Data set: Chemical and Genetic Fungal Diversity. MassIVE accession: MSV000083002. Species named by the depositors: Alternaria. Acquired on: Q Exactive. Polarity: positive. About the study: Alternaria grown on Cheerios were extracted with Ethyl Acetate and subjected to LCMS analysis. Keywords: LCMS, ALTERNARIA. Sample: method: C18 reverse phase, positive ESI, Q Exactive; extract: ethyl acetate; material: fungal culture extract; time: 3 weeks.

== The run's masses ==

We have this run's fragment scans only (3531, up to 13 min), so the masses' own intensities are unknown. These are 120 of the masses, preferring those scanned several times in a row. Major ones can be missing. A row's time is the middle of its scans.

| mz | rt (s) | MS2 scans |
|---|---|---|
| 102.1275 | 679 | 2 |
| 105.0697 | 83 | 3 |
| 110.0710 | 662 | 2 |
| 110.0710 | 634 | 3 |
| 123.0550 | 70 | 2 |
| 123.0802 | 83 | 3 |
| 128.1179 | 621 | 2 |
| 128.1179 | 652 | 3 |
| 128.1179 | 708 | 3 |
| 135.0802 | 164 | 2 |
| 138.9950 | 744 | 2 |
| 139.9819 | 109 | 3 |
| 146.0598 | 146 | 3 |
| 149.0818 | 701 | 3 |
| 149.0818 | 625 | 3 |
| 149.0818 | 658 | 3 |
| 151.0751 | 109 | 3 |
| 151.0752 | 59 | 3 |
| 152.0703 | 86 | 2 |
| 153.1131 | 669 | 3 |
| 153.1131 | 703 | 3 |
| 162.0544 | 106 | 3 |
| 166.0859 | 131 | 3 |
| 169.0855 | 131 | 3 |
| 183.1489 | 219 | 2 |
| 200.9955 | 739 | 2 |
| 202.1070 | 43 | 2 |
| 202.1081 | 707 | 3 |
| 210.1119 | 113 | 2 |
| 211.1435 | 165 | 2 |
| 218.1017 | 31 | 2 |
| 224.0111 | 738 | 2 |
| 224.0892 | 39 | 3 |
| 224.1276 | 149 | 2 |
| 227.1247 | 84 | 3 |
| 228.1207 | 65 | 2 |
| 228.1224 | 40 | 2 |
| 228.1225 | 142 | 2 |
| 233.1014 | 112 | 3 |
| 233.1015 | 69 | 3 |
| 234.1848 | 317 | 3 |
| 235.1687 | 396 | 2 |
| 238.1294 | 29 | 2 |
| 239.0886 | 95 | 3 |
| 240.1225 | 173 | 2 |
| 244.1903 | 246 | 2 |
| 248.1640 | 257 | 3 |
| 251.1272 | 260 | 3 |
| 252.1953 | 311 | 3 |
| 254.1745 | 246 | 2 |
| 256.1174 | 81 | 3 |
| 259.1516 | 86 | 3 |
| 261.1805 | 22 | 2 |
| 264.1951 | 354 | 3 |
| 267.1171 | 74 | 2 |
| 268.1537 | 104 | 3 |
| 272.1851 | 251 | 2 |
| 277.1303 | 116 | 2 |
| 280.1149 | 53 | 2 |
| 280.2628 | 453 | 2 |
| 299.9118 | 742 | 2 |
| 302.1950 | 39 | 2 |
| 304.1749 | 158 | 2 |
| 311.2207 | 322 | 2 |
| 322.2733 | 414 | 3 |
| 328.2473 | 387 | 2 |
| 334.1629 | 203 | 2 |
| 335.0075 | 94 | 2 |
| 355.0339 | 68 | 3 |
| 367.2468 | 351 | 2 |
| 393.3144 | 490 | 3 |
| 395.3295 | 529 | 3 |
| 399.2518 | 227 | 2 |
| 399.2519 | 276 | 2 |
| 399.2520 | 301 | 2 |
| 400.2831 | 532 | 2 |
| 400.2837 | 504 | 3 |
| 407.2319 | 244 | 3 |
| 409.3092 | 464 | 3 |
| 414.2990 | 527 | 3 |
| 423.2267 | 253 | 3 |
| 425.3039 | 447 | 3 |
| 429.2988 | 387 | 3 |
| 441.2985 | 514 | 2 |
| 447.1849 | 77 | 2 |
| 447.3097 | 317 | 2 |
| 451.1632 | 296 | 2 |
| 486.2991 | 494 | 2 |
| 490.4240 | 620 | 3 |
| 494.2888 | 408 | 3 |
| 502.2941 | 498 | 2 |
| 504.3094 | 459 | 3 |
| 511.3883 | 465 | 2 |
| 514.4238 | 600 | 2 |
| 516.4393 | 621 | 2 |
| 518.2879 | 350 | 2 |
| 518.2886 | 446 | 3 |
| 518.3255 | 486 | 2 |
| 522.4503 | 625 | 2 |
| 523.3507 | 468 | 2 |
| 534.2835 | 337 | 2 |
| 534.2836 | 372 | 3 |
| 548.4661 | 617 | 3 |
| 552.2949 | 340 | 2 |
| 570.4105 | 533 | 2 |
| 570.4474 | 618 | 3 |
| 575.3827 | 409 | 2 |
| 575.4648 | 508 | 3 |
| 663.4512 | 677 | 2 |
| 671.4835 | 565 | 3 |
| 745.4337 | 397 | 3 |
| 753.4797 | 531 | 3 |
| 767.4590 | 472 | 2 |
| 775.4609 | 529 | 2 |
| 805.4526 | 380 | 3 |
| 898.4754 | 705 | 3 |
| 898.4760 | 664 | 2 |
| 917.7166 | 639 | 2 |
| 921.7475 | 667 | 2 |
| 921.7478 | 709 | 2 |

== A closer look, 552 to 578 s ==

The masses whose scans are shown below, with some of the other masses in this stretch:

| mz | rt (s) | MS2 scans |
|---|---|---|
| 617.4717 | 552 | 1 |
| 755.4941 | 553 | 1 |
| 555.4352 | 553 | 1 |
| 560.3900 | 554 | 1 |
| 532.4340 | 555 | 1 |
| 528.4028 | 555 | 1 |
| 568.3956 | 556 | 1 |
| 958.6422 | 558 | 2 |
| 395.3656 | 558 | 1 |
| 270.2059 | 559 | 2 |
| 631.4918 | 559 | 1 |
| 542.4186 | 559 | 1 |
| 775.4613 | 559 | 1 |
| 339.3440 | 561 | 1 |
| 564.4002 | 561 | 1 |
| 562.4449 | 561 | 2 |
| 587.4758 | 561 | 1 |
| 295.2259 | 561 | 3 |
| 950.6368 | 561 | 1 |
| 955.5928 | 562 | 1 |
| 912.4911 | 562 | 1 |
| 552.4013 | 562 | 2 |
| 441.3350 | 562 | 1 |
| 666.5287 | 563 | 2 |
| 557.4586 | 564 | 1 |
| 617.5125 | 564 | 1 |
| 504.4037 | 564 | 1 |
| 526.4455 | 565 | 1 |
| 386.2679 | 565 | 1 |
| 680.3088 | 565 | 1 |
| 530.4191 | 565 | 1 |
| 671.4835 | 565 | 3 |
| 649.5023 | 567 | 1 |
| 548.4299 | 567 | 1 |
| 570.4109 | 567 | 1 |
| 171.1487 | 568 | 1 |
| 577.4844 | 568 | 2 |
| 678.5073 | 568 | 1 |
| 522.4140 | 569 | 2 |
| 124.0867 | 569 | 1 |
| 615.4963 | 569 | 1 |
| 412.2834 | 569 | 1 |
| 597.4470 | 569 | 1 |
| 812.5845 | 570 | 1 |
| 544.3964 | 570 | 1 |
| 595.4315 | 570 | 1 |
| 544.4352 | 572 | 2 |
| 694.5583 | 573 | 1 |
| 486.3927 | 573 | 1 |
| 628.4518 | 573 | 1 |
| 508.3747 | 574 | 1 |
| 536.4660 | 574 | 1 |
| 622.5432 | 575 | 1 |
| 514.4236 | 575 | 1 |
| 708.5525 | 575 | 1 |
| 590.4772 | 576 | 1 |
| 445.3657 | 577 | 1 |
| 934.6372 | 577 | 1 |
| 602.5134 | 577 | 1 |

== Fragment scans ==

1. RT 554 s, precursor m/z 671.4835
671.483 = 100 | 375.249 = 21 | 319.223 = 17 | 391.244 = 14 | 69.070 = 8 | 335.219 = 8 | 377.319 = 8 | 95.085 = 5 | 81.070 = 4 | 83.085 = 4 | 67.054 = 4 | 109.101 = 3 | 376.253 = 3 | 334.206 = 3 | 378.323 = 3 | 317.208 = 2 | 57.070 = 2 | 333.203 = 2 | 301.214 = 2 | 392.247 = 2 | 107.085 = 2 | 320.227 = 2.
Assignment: Ion formula probably C39H68NaO7+.
Peaks: m/z 671.483 precursor; m/z 391.244 C21H36NaO5+; m/z 375.249 C21H36NaO4+; m/z 335.219 C18H32NaO4+; m/z 333.203 C18H30NaO4+; m/z 319.223 C18H32NaO3+; m/z 317.208 C18H30NaO3+; m/z 301.214 C18H30NaO2+; m/z 109.101 C8H13+; m/z 107.085 C8H11+; m/z 95.085 C7H11+; m/z 83.085 C6H11+; m/z 81.070 C6H9+; m/z 69.070 C5H9+; m/z 67.054 C5H7+; m/z 57.070 C4H9+

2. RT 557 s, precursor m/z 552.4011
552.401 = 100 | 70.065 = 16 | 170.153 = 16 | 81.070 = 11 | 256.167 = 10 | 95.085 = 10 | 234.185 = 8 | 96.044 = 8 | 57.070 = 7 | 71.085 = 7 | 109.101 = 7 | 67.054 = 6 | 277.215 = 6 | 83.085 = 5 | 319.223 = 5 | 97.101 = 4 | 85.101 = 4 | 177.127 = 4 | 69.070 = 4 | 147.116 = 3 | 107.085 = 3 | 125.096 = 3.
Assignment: Ranked ion formulas (unconfirmed): C28H59NO7P+ 0.50. By mass alone: 170.153 C10H20NO+, 147.116 C11H15+, 125.096 C8H13O+, 109.101 C8H13+, 107.085 C8H11+, 97.101 C7H13+, 96.044 C5H6NO+, 95.085 C7H11+, 85.101 C6H13+, 83.085 C6H11+, 81.070 C6H9+, 71.085 C5H11+, 70.065 C4H8N+, 69.070 C5H9+, 67.054 C5H7+, 57.070 C4H9+.

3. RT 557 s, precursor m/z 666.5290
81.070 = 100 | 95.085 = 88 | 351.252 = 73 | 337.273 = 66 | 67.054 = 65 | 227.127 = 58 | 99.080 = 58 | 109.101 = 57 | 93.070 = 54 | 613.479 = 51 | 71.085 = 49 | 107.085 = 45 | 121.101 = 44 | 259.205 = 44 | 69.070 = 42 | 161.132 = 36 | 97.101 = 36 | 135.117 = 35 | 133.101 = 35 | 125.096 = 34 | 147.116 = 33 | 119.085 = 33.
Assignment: Ion formula probably C39H72NO7+.
Peaks: m/z 351.252 C21H35O4+; m/z 337.273 C21H37O3+; m/z 259.205 C18H27O+; m/z 227.127 C12H19O4+; m/z 161.132 C12H17+; m/z 147.116 C11H15+; m/z 135.117 C10H15+; m/z 133.101 C10H13+; m/z 125.096 C8H13O+; m/z 121.101 C9H13+; m/z 119.085 C9H11+; m/z 109.101 C8H13+; m/z 107.085 C8H11+; m/z 99.080 C6H11O+; m/z 97.101 C7H13+; m/z 95.085 C7H11+; m/z 93.070 C7H9+; m/z 81.070 C6H9+; m/z 71.085 C5H11+; m/z 69.070 C5H9+; m/z 67.054 C5H7+

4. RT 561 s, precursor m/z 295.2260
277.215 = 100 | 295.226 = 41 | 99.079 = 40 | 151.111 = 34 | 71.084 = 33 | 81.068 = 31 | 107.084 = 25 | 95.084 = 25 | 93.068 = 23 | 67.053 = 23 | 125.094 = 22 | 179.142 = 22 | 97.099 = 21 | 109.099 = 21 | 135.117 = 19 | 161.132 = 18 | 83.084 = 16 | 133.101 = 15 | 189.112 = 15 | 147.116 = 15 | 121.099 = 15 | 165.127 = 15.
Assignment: Ion formula C18H31O3+; adduct and structure open. A better scan would help confirm this.

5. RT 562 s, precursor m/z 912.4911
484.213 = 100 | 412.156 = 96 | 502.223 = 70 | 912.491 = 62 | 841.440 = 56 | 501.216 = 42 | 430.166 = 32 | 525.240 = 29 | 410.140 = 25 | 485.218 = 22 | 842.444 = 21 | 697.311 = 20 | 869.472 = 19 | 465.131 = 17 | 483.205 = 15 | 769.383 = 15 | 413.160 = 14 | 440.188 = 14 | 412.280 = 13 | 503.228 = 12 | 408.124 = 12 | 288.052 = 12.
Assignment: Unknown.

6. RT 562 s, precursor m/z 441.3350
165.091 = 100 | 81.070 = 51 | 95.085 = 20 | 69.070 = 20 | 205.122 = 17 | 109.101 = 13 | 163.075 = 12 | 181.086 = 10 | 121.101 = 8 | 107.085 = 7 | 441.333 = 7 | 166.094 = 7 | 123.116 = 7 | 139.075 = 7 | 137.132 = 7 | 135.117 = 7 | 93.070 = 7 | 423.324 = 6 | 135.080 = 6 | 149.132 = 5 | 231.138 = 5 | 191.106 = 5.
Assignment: C29H45O3+; most likely C29H44O3 as [M+H]+. No structure assigned. (p = 0.81). Likely class: Prenol lipids.
Peaks: m/z 441.333 precursor; m/z 423.324 C29H43O2+; m/z 231.138 C15H19O2+; m/z 205.122 C13H17O2+; m/z 191.106 C12H15O2+; m/z 181.086 C10H13O3+; m/z 165.091 C10H13O2+; m/z 163.075 C10H11O2+; m/z 149.132 C11H17+; m/z 139.075 C8H11O2+; m/z 137.132 C10H17+; m/z 135.117 C10H15+; m/z 135.080 C9H11O+; m/z 123.116 C9H15+; m/z 121.101 C9H13+; m/z 109.101 C8H13+; m/z 107.085 C8H11+; m/z 95.085 C7H11+; m/z 93.070 C7H9+; m/z 81.070 C6H9+; m/z 69.070 C5H9+
Possible structures for C29H44O3 [M+H]+ (probability): Vatiquinone, CC(C)=CCCC(C)=CCCC(C)=CCCC(C)(O)CCC1=C(C)C(=O)C(C)=C(C)C1=O: 41%; 13'-hydroxy-alpha-tocotrienol, CC(=CCCC(C)=CCCC(C)=CCCC1(C)CCc2c(C)c(O)c(C)c(C)c2O1)CO: 13%; CC(C)=CCCC(C)=CCCC(C)=CCCC1(C)CCc2c(CO)c(O)c(C)c(C)c2O1: 6%; not listed: 40%

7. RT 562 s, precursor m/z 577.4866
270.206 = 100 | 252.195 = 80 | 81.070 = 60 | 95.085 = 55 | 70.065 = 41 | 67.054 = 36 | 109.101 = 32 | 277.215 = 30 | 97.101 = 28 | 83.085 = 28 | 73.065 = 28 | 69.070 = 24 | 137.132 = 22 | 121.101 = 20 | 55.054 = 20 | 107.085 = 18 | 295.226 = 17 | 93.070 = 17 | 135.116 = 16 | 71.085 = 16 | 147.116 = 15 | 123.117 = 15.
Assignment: By mass alone: 147.116 C11H15+, 137.132 C10H17+, 135.116 C10H15+, 123.117 C9H15+, 121.101 C9H13+, 109.101 C8H13+, 107.085 C8H11+, 97.101 C7H13+, 95.085 C7H11+, 93.070 C7H9+, 83.085 C6H11+, 81.070 C6H9+, 73.065 C4H9O+, 71.085 C5H11+, 70.065 C4H8N+, 69.070 C5H9+, 67.054 C5H7+, 55.054 C4H7+.

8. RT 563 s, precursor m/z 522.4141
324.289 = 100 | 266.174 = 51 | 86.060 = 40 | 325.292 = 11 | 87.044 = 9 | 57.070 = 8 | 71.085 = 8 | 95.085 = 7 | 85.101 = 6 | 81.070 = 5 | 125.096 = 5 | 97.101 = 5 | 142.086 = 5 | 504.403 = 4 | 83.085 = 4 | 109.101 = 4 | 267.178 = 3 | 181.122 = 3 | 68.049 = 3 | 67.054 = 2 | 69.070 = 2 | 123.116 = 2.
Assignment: Ion formula C31H56NO5+; adduct and structure open. (p = 0.98).
Peaks: m/z 504.403 C31H54NO4+; m/z 324.289 C20H38NO2+; m/z 266.174 C15H24NO3+; m/z 142.086 C7H12NO2+; m/z 125.096 C8H13O+; m/z 97.101 C7H13+; m/z 95.085 C7H11+; m/z 87.044 C4H7O2+; m/z 86.060 C4H8NO+; m/z 85.101 C6H13+; m/z 83.085 C6H11+; m/z 81.070 C6H9+; m/z 71.085 C5H11+; m/z 57.070 C4H9+

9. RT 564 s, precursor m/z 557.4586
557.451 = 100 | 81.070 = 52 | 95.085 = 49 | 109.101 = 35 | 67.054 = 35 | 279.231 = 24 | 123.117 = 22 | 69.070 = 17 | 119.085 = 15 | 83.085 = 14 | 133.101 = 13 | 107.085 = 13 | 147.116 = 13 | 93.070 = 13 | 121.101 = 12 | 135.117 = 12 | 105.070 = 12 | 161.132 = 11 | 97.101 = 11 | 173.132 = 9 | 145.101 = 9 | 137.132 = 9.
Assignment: By mass alone: 173.132 C13H17+, 161.132 C12H17+, 147.116 C11H15+, 145.101 C11H13+, 137.132 C10H17+, 135.117 C10H15+, 133.101 C10H13+, 123.117 C9H15+, 121.101 C9H13+, 119.085 C9H11+, 109.101 C8H13+, 107.085 C8H11+, 105.070 C8H9+, 97.101 C7H13+, 95.085 C7H11+, 93.070 C7H9+, 83.085 C6H11+, 81.070 C6H9+, 69.070 C5H9+, 67.054 C5H7+.

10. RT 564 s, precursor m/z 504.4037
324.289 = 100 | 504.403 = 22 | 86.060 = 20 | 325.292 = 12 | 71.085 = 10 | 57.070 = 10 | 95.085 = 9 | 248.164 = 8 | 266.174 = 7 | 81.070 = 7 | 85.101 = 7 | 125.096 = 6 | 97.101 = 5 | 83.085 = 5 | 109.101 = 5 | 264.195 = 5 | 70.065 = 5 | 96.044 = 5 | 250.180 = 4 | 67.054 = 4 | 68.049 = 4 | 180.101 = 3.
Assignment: Ion formula C31H54NO4+; adduct and structure open. This ion alone may not settle the call. (p = 0.94).
Peaks: m/z 504.403 precursor; m/z 324.289 C20H38NO2+; m/z 266.174 C15H24NO3+; m/z 264.195 C16H26NO2+; m/z 250.180 C15H24NO2+; m/z 248.164 C15H22NO2+; m/z 125.096 C8H13O+; m/z 109.101 C8H13+; m/z 97.101 C7H13+; m/z 96.044 C5H6NO+; m/z 95.085 C7H11+; m/z 86.060 C4H8NO+; m/z 85.101 C6H13+; m/z 83.085 C6H11+; m/z 81.070 C6H9+; m/z 71.085 C5H11+; m/z 70.065 C4H8N+; m/z 57.070 C4H9+

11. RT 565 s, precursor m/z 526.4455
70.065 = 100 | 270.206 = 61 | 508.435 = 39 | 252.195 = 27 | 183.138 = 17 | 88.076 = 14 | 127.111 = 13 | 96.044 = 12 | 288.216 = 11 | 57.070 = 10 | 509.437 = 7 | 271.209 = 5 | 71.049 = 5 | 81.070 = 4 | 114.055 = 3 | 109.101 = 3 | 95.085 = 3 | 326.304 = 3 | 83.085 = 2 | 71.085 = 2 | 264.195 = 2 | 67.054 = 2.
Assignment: C31H60NO5+; most likely C31H59NO5 as [M+H]+. No structure assigned. (p = 0.99).
Peaks: m/z 508.435 C31H58NO4+; m/z 288.216 C15H30NO4+; m/z 270.206 C15H28NO3+; m/z 252.195 C15H26NO2+; m/z 183.138 C11H19O2+; m/z 127.111 C8H15O+; m/z 96.044 C5H6NO+; m/z 88.076 C4H10NO+; m/z 71.049 C4H7O+; m/z 70.065 C4H8N+; m/z 57.070 C4H9+

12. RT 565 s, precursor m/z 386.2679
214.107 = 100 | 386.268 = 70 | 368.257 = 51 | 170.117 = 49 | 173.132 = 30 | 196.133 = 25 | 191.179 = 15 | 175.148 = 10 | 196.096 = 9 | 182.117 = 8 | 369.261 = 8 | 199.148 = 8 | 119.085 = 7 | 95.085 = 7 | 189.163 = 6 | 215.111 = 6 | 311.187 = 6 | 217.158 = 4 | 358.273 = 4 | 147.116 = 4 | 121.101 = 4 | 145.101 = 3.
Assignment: C24H36NO3+; most likely C24H35NO3 as [M+H]+. No structure assigned. (p = 0.92).
Peaks: m/z 386.268 precursor; m/z 368.257 C24H34NO2+; m/z 358.273 C23H36NO2+; m/z 217.158 C15H21O+; m/z 199.148 C15H19+; m/z 196.133 C11H18NO2+; m/z 196.096 C10H14NO3+; m/z 191.179 C14H23+; m/z 189.163 C14H21+; m/z 182.117 C10H16NO2+; m/z 175.148 C13H19+; m/z 173.132 C13H17+; m/z 170.117 C9H16NO2+; m/z 147.116 C11H15+; m/z 119.085 C9H11+; m/z 95.085 C7H11+

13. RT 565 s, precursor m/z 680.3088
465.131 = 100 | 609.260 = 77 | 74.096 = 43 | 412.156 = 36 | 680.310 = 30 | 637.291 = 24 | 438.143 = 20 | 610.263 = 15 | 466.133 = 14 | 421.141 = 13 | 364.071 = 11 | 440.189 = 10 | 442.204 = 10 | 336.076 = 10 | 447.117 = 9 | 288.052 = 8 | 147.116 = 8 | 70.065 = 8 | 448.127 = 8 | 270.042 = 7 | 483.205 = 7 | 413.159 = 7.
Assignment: By mass alone: 147.116 C11H15+, 74.096 C4H12N+, 70.065 C4H8N+.

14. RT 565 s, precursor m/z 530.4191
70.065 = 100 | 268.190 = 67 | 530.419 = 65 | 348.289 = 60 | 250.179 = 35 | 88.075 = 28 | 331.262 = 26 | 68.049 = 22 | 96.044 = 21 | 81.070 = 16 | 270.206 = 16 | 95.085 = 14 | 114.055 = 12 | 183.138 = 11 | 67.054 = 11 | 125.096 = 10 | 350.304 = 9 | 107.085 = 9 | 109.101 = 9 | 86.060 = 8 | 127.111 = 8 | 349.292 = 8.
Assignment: Ion formula C33H56NO4+; adduct and structure open. (p = 0.96).
Peaks: m/z 530.419 precursor; m/z 350.304 C22H40NO2+; m/z 348.289 C22H38NO2+; m/z 331.262 C22H35O2+; m/z 270.206 C15H28NO3+; m/z 268.190 C15H26NO3+; m/z 250.179 C15H24NO2+; m/z 183.138 C11H19O2+; m/z 127.111 C8H15O+; m/z 125.096 C8H13O+; m/z 114.055 C5H8NO2+; m/z 109.101 C8H13+; m/z 107.085 C8H11+; m/z 96.044 C5H6NO+; m/z 95.085 C7H11+; m/z 88.075 C4H10NO+; m/z 86.060 C4H8NO+; m/z 81.070 C6H9+; m/z 70.065 C4H8N+; m/z 68.049 C4H6N+; m/z 67.054 C5H7+

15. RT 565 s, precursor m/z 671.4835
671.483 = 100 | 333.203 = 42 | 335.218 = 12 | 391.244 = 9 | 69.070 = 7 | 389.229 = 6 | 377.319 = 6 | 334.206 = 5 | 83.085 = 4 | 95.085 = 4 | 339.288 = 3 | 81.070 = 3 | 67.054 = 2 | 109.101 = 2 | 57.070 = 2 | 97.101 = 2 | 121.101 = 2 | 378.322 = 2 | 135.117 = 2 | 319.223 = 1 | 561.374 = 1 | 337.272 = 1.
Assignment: Ion formula probably C39H68NaO7+.
Peaks: m/z 671.483 precursor; m/z 391.244 C21H36NaO5+; m/z 389.229 C21H34NaO5+; m/z 339.288 C21H39O3+; m/z 335.218 C18H32NaO4+; m/z 333.203 C18H30NaO4+; m/z 121.101 C9H13+; m/z 109.101 C8H13+; m/z 97.101 C7H13+; m/z 95.085 C7H11+; m/z 83.085 C6H11+; m/z 81.070 C6H9+; m/z 69.070 C5H9+; m/z 67.054 C5H7+; m/z 57.070 C4H9+

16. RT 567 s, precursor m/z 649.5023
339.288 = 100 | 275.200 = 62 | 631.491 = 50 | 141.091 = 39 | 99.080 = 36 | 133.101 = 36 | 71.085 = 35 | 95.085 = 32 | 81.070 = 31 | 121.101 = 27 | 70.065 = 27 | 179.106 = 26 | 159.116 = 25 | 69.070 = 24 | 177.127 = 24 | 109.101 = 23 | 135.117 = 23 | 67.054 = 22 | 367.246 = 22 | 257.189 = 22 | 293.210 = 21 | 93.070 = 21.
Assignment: Ion C39H69O7+; neutral C39H68O7, RDBE 6; structure open.
Peaks: m/z 631.491 C39H67O6+; m/z 367.246 C21H35O5+; m/z 339.288 C21H39O3+; m/z 293.210 C18H29O3+; m/z 275.200 C18H27O2+; m/z 257.189 C18H25O+; m/z 179.106 C11H15O2+; m/z 177.127 C12H17O+; m/z 159.116 C12H15+; m/z 141.091 C8H13O2+; m/z 135.117 C10H15+; m/z 133.101 C10H13+; m/z 121.101 C9H13+; m/z 109.101 C8H13+; m/z 99.080 C6H11O+; m/z 95.085 C7H11+; m/z 93.070 C7H9+; m/z 81.070 C6H9+; m/z 71.085 C5H11+; m/z 69.070 C5H9+; m/z 67.054 C5H7+

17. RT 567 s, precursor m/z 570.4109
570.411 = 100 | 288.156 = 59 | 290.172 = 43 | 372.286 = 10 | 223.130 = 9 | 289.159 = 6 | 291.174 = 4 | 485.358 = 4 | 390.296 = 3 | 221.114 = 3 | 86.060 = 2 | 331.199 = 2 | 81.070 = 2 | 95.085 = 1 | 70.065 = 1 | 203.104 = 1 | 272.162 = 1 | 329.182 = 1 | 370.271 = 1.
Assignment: Comes out with scan 11, and together they fit one molecule, C31H59NO5, as [M+H]+ there and [M+2Na-H]+ here. Without that clue: Ion formula C33H57NNaO5+; adduct and structure open. This ion alone may not settle the call. (p = 0.95).
Peaks: m/z 570.411 precursor; m/z 485.358 C29H50NaO4+; m/z 390.296 C22H41NNaO3+; m/z 372.286 C22H39NNaO2+; m/z 290.172 C15H25NNaO3+; m/z 288.156 C15H23NNaO3+; m/z 223.130 C11H20NaO3+; m/z 221.114 C11H18NaO3+

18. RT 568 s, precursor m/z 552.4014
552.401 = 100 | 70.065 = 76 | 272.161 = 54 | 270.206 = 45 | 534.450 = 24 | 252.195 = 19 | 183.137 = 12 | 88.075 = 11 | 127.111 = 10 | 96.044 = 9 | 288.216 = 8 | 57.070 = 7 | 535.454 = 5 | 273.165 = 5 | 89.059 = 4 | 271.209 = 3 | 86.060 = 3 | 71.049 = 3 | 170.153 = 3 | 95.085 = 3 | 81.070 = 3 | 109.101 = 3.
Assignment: Ion formula probably C30H54N3O6+. This ion alone may not settle the call. (p = 0.82).
Peaks: m/z 552.401 precursor; m/z 288.216 C15H30NO4+; m/z 270.206 C15H28NO3+; m/z 252.195 C15H26NO2+; m/z 183.137 C11H19O2+; m/z 170.153 C10H20NO+; m/z 127.111 C8H15O+; m/z 96.044 C5H6NO+; m/z 95.085 C7H11+; m/z 88.075 C4H10NO+; m/z 86.060 C4H8NO+; m/z 81.070 C6H9+; m/z 71.049 C4H7O+; m/z 70.065 C4H8N+; m/z 57.070 C4H9+

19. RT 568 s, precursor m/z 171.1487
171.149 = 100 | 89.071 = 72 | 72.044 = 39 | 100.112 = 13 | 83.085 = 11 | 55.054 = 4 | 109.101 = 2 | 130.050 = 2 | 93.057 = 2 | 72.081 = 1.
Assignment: C9H19N2O+; most likely C9H18N2O as [M+H]+. No structure assigned. (p = 0.88).
Peaks: m/z 171.149 precursor; m/z 100.112 C6H14N+; m/z 89.071 C3H9N2O+; m/z 83.085 C6H11+; m/z 72.044 C3H6NO+; m/z 55.054 C4H7+
Possible structures for C9H18N2O [M+H]+ (probability): 3-Cyclohexyl-1,1-dimethylurea, CN(C)C(=O)NC1CCCCC1: 27%; not listed: 73%

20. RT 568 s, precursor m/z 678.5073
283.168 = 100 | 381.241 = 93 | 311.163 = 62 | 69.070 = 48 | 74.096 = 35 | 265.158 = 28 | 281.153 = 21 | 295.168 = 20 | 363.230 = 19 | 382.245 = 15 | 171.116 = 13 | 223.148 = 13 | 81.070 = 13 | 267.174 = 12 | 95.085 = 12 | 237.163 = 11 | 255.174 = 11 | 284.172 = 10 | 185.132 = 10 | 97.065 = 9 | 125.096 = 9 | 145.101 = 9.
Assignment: Ranked ion formulas (unconfirmed): C43H68NO5+ 0.72. Assuming C43H68NO5+: fragments: 381.241 C25H33O3+, 363.230 C25H31O2+, 311.163 C20H23O3+, 295.168 C20H23O2+, 283.168 C19H23O2+, 281.153 C19H21O2+, 267.174 C19H23O+, 265.158 C19H21O+, 255.174 C18H23O+, 237.163 C18H21+, 223.148 C17H19+, 185.132 C14H17+, 171.116 C13H15+, 145.101 C11H13+, 125.096 C8H13O+, 97.065 C6H9O+, 95.085 C7H11+, 81.070 C6H9+, 69.070 C5H9+.

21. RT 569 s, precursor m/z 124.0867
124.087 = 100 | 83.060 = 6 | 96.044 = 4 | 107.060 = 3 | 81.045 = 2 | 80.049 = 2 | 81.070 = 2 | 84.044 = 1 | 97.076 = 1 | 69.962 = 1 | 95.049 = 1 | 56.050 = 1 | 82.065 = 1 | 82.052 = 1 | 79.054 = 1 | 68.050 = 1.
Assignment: Ion formula C6H10N3+; adduct and structure open. (p = 1.00). Likely class: Diazines.
Peaks: m/z 124.087 precursor; m/z 107.060 C6H7N2+; m/z 97.076 C5H9N2+; m/z 83.060 C4H7N2+; m/z 82.065 C5H8N+; m/z 81.045 C4H5N2+; m/z 80.049 C5H6N+; m/z 68.050 C4H6N+; m/z 56.050 C3H6N+

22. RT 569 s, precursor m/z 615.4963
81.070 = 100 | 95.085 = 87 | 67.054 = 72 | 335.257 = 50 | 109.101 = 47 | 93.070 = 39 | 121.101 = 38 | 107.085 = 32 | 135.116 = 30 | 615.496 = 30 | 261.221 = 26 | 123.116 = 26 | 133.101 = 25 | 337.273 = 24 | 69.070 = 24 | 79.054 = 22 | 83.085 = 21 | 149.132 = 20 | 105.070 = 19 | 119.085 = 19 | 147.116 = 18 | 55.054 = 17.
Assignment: Ion formula C39H67O5+; adduct and structure open. (p = 0.99). Likely class: Glycerolipids.
Peaks: m/z 615.496 precursor; m/z 337.273 C21H37O3+; m/z 335.257 C21H35O3+; m/z 261.221 C18H29O+; m/z 149.132 C11H17+; m/z 147.116 C11H15+; m/z 135.116 C10H15+; m/z 133.101 C10H13+; m/z 123.116 C9H15+; m/z 121.101 C9H13+; m/z 119.085 C9H11+; m/z 109.101 C8H13+; m/z 107.085 C8H11+; m/z 105.070 C8H9+; m/z 95.085 C7H11+; m/z 93.070 C7H9+; m/z 83.085 C6H11+; m/z 81.070 C6H9+; m/z 79.054 C6H7+; m/z 69.070 C5H9+; m/z 67.054 C5H7+; m/z 55.054 C4H7+

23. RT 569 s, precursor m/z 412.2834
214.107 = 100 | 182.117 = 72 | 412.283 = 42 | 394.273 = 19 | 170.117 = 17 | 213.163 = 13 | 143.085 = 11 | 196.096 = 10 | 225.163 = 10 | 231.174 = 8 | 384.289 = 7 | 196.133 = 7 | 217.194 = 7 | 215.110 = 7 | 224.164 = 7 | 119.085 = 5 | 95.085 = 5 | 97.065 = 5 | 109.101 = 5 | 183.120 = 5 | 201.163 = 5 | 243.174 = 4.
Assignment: Ion formula C26H38NO3+; adduct and structure open. (p = 0.99). Likely class: Prenol lipids.
Peaks: m/z 412.283 precursor; m/z 394.273 C26H36NO2+; m/z 384.289 C25H38NO2+; m/z 231.174 C16H23O+; m/z 225.163 C17H21+; m/z 224.164 C13H22NO2+; m/z 217.194 C16H25+; m/z 213.163 C16H21+; m/z 201.163 C15H21+; m/z 196.133 C11H18NO2+; m/z 196.096 C10H14NO3+; m/z 182.117 C10H16NO2+; m/z 170.117 C9H16NO2+; m/z 143.085 C11H11+; m/z 119.085 C9H11+; m/z 109.101 C8H13+; m/z 97.065 C6H9O+; m/z 95.085 C7H11+

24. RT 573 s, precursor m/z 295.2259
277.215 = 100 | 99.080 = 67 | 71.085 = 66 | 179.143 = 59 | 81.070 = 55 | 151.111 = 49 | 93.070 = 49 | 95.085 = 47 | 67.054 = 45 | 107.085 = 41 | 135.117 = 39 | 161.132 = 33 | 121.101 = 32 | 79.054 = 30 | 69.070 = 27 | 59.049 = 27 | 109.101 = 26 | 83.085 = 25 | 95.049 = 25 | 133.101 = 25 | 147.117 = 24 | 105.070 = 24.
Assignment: Lipid FA 18:3;O (C18H30O3, [M+H]+), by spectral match.
Peaks: m/z 277.215 C18H29O2+; m/z 179.143 C12H19O+; m/z 161.132 C12H17+; m/z 151.111 C10H15O+; m/z 147.117 C11H15+; m/z 135.117 C10H15+; m/z 133.101 C10H13+; m/z 121.101 C9H13+; m/z 109.101 C8H13+; m/z 107.085 C8H11+; m/z 105.070 C8H9+; m/z 99.080 C6H11O+; m/z 95.085 C7H11+; m/z 95.049 C6H7O+; m/z 93.070 C7H9+; m/z 83.085 C6H11+; m/z 81.070 C6H9+; m/z 79.054 C6H7+; m/z 71.085 C5H11+; m/z 69.070 C5H9+; m/z 67.054 C5H7+

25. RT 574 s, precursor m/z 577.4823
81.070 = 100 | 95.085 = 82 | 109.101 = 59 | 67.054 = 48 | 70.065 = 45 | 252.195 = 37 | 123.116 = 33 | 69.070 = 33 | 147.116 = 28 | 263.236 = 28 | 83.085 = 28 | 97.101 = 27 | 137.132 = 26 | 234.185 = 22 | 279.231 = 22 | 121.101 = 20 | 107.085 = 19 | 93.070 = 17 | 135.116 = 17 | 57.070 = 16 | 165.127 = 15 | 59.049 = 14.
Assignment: By mass alone: 165.127 C11H17O+, 147.116 C11H15+, 137.132 C10H17+, 135.116 C10H15+, 123.116 C9H15+, 121.101 C9H13+, 109.101 C8H13+, 107.085 C8H11+, 97.101 C7H13+, 95.085 C7H11+, 93.070 C7H9+, 83.085 C6H11+, 81.070 C6H9+, 70.065 C4H8N+, 69.070 C5H9+, 67.054 C5H7+, 59.049 C3H7O+, 57.070 C4H9+.

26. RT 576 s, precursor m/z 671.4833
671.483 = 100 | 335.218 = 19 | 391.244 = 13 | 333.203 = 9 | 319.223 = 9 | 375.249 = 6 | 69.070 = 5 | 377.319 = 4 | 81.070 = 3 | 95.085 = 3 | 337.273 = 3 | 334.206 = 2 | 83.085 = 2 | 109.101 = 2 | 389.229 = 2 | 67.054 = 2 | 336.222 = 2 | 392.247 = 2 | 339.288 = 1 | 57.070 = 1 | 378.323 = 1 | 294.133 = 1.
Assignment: Ion formula probably C39H68NaO7+.
Peaks: m/z 671.483 precursor; m/z 391.244 C21H36NaO5+; m/z 389.229 C21H34NaO5+; m/z 375.249 C21H36NaO4+; m/z 339.288 C21H39O3+; m/z 337.273 C21H37O3+; m/z 335.218 C18H32NaO4+; m/z 333.203 C18H30NaO4+; m/z 319.223 C18H32NaO3+; m/z 109.101 C8H13+; m/z 95.085 C7H11+; m/z 83.085 C6H11+; m/z 81.070 C6H9+; m/z 69.070 C5H9+; m/z 67.054 C5H7+; m/z 57.070 C4H9+

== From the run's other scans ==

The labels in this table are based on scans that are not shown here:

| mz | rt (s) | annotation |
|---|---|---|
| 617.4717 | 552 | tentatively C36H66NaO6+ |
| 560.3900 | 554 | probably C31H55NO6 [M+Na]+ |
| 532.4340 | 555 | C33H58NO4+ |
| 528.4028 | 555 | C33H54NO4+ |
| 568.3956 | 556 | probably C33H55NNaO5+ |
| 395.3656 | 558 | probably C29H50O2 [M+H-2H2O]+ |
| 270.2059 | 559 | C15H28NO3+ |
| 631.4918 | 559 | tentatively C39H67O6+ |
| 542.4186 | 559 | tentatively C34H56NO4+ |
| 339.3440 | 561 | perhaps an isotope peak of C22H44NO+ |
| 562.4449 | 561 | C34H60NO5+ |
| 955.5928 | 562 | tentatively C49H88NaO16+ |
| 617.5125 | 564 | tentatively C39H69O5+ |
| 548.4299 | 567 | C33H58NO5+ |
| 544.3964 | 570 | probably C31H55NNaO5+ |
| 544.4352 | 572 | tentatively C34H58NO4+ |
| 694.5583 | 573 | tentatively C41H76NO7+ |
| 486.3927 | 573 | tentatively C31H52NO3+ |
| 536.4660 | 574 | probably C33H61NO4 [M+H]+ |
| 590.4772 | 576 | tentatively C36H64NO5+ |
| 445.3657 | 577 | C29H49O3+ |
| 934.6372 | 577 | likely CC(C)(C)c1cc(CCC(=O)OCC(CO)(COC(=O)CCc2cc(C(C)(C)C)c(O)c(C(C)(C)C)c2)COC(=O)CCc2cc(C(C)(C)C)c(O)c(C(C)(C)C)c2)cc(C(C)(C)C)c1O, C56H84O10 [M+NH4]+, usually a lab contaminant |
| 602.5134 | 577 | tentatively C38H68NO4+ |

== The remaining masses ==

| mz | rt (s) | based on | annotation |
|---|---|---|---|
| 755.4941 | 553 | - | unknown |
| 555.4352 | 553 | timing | probably [M+NH4]+ of the molecule that gives 560.3900 (C31H55NO6) |
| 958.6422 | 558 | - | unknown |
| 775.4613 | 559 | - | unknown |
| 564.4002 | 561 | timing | probably [M+K]+ of the molecule that gives 526.4455 (C31H59NO5) |
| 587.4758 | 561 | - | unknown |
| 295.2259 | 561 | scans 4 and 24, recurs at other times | putatively FA 18:3;O, C18H30O3 [M+H]+ (perhaps background, or a peak's tail) |
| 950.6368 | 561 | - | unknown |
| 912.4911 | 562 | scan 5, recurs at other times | unknown (perhaps background, or a peak's tail) |
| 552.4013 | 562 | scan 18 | tentatively C30H54N3O6+ |
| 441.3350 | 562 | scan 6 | probably C29H44O3 [M+H]+ |
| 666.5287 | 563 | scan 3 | tentatively C39H72NO7+ |
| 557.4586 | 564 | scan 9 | unknown |
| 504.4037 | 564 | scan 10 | probably C31H54NO4+ |
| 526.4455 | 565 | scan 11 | probably C31H59NO5 [M+H]+ |
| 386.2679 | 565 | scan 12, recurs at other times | probably C24H35NO3 [M+H]+ (perhaps background, or a peak's tail) |
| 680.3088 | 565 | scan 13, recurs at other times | unknown (perhaps background, or a peak's tail) |
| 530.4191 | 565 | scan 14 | C33H56NO4+ |
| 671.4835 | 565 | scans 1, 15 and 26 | tentatively C39H68NaO7+ |
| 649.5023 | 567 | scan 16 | C39H69O7+ |
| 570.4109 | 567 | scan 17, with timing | probably C33H57NNaO5+, though it may just be [M+2Na-H]+ of the molecule that gives 526.4455 (C31H59NO5) |
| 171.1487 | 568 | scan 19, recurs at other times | probably C9H18N2O [M+H]+ (perhaps background, or a peak's tail) |
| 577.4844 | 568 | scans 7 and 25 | unknown |
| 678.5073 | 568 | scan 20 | unknown |
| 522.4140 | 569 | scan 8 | C31H56NO5+ |
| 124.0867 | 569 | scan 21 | C6H10N3+ |
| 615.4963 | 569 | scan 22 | C39H67O5+ |
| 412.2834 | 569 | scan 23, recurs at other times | C26H38NO3+ (perhaps background, or a peak's tail) |
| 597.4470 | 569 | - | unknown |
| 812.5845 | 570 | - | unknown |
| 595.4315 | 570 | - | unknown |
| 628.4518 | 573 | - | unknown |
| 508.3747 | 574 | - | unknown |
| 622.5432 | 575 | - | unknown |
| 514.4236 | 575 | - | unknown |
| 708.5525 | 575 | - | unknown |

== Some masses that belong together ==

- At 554 s, 2 masses probably come from one molecule, C31H55NO6: 560.3900 [M+Na]+ and 555.4352 [M+NH4]+.
- At 565 s, 2 masses probably come from one molecule, C31H59NO5: 526.4455 [M+H]+ and 564.4002 [M+K]+.